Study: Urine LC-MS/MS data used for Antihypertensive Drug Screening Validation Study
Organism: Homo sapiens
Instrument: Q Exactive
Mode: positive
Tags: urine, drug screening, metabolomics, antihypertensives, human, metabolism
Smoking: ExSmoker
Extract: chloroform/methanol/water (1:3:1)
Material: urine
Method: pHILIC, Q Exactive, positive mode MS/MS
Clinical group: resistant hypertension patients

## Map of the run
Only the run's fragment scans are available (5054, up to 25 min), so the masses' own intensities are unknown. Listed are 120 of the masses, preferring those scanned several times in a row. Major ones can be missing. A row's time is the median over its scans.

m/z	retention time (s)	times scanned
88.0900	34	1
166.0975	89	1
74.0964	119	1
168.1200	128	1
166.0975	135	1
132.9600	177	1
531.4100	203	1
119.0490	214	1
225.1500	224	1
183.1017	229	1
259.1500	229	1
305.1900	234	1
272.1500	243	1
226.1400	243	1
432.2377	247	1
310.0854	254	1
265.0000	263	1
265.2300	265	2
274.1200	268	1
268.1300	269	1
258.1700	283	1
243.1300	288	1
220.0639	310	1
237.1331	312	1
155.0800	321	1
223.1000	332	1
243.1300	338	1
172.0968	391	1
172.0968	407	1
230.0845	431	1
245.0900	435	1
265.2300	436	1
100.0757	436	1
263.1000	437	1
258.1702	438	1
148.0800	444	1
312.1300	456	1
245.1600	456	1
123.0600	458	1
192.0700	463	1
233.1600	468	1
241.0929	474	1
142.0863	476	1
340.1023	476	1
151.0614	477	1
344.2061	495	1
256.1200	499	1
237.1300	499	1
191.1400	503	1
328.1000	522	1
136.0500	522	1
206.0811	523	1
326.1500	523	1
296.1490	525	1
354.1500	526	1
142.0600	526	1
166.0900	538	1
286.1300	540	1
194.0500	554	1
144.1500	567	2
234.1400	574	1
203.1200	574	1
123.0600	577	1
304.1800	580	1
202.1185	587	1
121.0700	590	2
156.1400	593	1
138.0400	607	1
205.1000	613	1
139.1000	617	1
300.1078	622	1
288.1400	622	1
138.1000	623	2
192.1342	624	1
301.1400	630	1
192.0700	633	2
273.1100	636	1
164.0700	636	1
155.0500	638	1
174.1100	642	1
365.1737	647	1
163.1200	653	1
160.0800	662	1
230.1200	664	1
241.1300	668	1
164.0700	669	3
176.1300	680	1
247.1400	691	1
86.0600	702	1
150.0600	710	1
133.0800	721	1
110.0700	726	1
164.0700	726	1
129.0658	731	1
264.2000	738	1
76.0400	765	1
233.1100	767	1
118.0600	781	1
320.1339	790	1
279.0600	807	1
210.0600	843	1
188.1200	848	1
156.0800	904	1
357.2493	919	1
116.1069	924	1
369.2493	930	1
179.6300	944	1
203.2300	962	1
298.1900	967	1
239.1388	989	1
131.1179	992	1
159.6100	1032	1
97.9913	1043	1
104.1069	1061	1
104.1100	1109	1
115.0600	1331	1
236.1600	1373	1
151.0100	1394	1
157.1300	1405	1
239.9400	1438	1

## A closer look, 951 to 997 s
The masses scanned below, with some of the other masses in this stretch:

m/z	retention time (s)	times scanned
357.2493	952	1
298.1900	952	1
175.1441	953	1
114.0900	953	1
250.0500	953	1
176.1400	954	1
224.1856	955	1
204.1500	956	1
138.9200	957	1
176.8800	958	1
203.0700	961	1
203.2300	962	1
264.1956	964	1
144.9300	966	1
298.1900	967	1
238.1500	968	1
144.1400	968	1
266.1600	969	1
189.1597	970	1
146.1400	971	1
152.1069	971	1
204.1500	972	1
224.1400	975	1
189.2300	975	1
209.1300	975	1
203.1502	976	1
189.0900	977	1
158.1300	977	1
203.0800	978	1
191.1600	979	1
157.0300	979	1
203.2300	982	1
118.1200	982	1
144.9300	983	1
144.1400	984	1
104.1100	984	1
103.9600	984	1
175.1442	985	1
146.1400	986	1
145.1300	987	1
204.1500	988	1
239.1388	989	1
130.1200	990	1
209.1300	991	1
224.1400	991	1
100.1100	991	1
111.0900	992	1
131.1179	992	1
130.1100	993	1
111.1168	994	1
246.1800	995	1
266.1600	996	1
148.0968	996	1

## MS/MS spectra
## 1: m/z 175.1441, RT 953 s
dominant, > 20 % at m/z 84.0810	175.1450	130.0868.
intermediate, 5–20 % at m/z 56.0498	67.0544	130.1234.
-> [M+H]+ of N6,N6-Dimethyllysine (C8H18N2O2); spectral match. CN(C)CCCCC(N)C(=O)O.
Peak formulas, by exact mass: 56.0498 C3H6N+; 67.0544 C5H7+; 84.0810 C5H10N+; 130.0868 C6H12NO2+; 130.1234 C7H16NO+; 175.1450 C8H19N2O2+ precursor

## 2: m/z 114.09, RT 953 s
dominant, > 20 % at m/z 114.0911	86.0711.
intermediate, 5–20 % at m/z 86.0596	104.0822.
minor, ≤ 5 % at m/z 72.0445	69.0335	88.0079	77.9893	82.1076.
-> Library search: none. Formula: undetermined. Fragments with one fitting formula: 86.0711 C3H8N3+, 86.0596 C4H8NO+, 72.0445 C3H6NO+, 69.0335 C4H5O+.

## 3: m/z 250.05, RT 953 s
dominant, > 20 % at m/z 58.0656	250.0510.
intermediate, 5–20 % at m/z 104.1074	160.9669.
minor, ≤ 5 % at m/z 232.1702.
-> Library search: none. Formula: undetermined. Fragments with one fitting formula: 58.0656 C3H8N+.

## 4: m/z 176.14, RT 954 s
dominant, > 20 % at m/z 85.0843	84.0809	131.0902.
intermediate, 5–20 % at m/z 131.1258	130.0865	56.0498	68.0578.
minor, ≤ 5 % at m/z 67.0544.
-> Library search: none. Formula: undetermined. Fragments with one fitting formula: 130.0865 C6H12NO2+, 84.0809 C5H10N+, 56.0498 C3H6N+.

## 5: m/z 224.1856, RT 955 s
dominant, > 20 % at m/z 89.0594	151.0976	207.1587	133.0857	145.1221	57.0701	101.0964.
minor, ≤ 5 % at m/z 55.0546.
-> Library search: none. Formula: undetermined. Fragments with one fitting formula: 151.0976 C7H11N4+.

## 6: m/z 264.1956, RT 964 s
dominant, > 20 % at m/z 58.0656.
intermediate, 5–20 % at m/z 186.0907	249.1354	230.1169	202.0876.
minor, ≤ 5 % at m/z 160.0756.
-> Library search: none. Formula: undetermined. Fragments with one fitting formula: 58.0656 C3H8N+.

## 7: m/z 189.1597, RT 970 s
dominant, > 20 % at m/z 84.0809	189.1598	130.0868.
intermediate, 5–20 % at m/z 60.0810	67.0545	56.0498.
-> Putatively Nepsilon,nepsilon,nepsilon-trimethyllysine (C9H20N2O2, [M+H]+): C[N+](C)(C)CCCCC(N)C(=O)[O-].
Peak formulas, by exact mass: 56.0498 C3H6N+; 60.0810 C3H10N+ protonated trimethylamine; 67.0545 C5H7+; 84.0809 C5H10N+; 130.0868 C6H12NO2+; 189.1598 C9H21N2O2+ precursor

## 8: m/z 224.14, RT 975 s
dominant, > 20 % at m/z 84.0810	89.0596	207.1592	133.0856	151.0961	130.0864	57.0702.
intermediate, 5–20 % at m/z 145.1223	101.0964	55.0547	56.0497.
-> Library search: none. Formula: undetermined. Fragments with one fitting formula: 145.1223 C8H17O2+, 130.0864 C6H12NO2+, 101.0964 C6H13O+, 89.0596 C4H9O2+, 84.0810 C5H10N+, 57.0702 C4H9+, 56.0497 C3H6N+, 55.0547 C4H7+.

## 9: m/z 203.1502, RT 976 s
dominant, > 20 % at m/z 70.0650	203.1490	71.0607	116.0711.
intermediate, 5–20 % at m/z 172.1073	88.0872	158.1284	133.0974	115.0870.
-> Putatively Symmetric dimethylarginine (C8H18N4O2, [M+H]+): CN=C(NC)NCCCC(N)C(=O)O.
Peak formulas, by exact mass: 70.0650 C4H8N+; 71.0607 C3H7N2+; 88.0872 C3H10N3+; 115.0870 C5H11N2O+; 116.0711 C5H10NO2+ from *CCCC(N)C(=O)O; 133.0974 C5H13N2O2+ from *NCCCC(N)C(=O)O; 158.1284 C7H16N3O+; 172.1073 C7H14N3O2+; 203.1490 C8H19N4O2+ precursor

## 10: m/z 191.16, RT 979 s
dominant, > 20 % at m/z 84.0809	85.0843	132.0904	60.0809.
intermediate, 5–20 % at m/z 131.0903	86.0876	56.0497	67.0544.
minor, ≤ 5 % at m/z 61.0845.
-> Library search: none. Formula: undetermined.

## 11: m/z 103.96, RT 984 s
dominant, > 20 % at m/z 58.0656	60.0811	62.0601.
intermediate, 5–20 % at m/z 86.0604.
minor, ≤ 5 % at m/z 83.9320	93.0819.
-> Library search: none. Formula: undetermined.

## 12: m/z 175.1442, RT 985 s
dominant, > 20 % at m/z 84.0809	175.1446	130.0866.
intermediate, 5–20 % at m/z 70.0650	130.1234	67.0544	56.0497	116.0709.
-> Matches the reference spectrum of N6,N6-Dimethyllysine. Formula C8H18N2O2, ion [M+H]+, structure CN(C)CCCCC(N)C(=O)O.
Peak formulas, by exact mass: 56.0497 C3H6N+; 67.0544 C5H7+; 84.0809 C5H10N+; 130.0866 C6H12NO2+; 130.1234 C7H16NO+; 175.1446 C8H19N2O2+ precursor

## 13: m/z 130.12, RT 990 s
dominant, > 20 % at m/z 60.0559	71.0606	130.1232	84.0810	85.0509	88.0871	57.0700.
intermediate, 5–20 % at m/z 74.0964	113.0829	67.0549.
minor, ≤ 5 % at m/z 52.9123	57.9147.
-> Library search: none. Formula: undetermined. Fragments with one fitting formula: 88.0871 C3H10N3+, 84.0810 C5H10N+, 74.0964 C4H12N+, 71.0606 C3H7N2+.

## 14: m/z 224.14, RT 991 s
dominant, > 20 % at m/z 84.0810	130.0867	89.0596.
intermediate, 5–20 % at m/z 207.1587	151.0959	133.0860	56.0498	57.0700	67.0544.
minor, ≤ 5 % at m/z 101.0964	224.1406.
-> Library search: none. Formula: undetermined. Fragments with one fitting formula: 130.0867 C6H12NO2+, 89.0596 C4H9O2+, 84.0810 C5H10N+, 67.0544 C5H7+, 57.0700 C4H9+, 56.0498 C3H6N+.

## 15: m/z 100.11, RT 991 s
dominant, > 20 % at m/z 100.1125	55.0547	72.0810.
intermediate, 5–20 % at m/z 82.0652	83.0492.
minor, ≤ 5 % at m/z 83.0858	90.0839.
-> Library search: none. Formula: undetermined.

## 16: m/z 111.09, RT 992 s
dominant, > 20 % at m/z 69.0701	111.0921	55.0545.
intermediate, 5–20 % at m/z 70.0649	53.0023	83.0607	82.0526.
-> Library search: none. Formula: undetermined. Fragments with one fitting formula: 83.0607 C4H7N2+, 70.0649 C4H8N+, 69.0701 C5H9+, 55.0545 C4H7+.

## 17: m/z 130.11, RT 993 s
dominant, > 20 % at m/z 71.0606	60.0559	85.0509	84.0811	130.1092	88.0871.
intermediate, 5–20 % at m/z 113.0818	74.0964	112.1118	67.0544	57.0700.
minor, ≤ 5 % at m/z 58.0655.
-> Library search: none. Formula: undetermined. Fragments with one fitting formula: 113.0818 C4H9N4+, 88.0871 C3H10N3+, 84.0811 C5H10N+, 74.0964 C4H12N+, 71.0606 C3H7N2+, 57.0700 C4H9+.

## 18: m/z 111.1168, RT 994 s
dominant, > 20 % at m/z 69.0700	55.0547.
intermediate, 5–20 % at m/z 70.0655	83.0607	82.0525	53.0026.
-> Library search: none. Formula: undetermined. Fragments with one fitting formula: 69.0700 C5H9+, 55.0547 C4H7+.

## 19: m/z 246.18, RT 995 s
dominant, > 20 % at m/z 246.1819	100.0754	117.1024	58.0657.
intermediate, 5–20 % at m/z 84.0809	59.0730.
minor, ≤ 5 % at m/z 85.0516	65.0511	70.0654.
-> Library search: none. Formula: undetermined. Fragments with one fitting formula: 117.1024 C5H13N2O+, 100.0754 C5H10NO+, 84.0809 C5H10N+, 70.0654 C4H8N+.

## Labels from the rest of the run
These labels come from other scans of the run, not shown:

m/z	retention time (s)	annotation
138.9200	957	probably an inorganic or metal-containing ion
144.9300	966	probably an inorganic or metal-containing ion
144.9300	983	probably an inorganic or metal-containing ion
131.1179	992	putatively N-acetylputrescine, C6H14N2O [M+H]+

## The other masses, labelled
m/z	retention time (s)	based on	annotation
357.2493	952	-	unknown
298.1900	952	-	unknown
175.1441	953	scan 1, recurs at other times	putatively N6,N6-Dimethyllysine, C8H18N2O2 [M+H]+ (perhaps background, or a peak's tail)
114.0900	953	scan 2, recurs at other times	unknown (perhaps background, or a peak's tail)
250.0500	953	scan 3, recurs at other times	unknown (perhaps background, or a peak's tail)
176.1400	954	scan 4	unknown
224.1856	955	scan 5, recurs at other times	unknown (perhaps background, or a peak's tail)
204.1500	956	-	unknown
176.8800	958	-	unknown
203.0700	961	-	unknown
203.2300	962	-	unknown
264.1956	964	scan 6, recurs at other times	unknown (perhaps background, or a peak's tail)
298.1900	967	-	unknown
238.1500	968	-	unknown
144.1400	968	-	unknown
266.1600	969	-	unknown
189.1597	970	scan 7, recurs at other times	putatively Nepsilon,nepsilon,nepsilon-trimethyllysine, C9H20N2O2 [M+H]+ (perhaps background, or a peak's tail)
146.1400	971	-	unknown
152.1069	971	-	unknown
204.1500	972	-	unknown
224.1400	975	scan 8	unknown
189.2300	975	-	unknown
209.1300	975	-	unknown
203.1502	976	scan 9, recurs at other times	putatively Symmetric dimethylarginine, C8H18N4O2 [M+H]+ (perhaps background, or a peak's tail)
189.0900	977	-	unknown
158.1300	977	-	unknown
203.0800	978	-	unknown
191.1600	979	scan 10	unknown
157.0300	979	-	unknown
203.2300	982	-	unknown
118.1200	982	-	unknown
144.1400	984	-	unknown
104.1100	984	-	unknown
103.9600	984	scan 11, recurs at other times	unknown (perhaps background, or a peak's tail)
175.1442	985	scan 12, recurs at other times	putatively N6,N6-Dimethyllysine, C8H18N2O2 [M+H]+ (perhaps background, or a peak's tail)
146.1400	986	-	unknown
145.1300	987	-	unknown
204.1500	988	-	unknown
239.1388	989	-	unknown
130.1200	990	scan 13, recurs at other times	unknown (perhaps background, or a peak's tail)
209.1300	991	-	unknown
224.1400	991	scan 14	unknown
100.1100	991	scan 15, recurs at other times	unknown (perhaps background, or a peak's tail)
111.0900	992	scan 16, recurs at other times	unknown (perhaps background, or a peak's tail)
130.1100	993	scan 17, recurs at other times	unknown (perhaps background, or a peak's tail)
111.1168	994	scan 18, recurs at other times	unknown (perhaps background, or a peak's tail)
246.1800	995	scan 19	unknown
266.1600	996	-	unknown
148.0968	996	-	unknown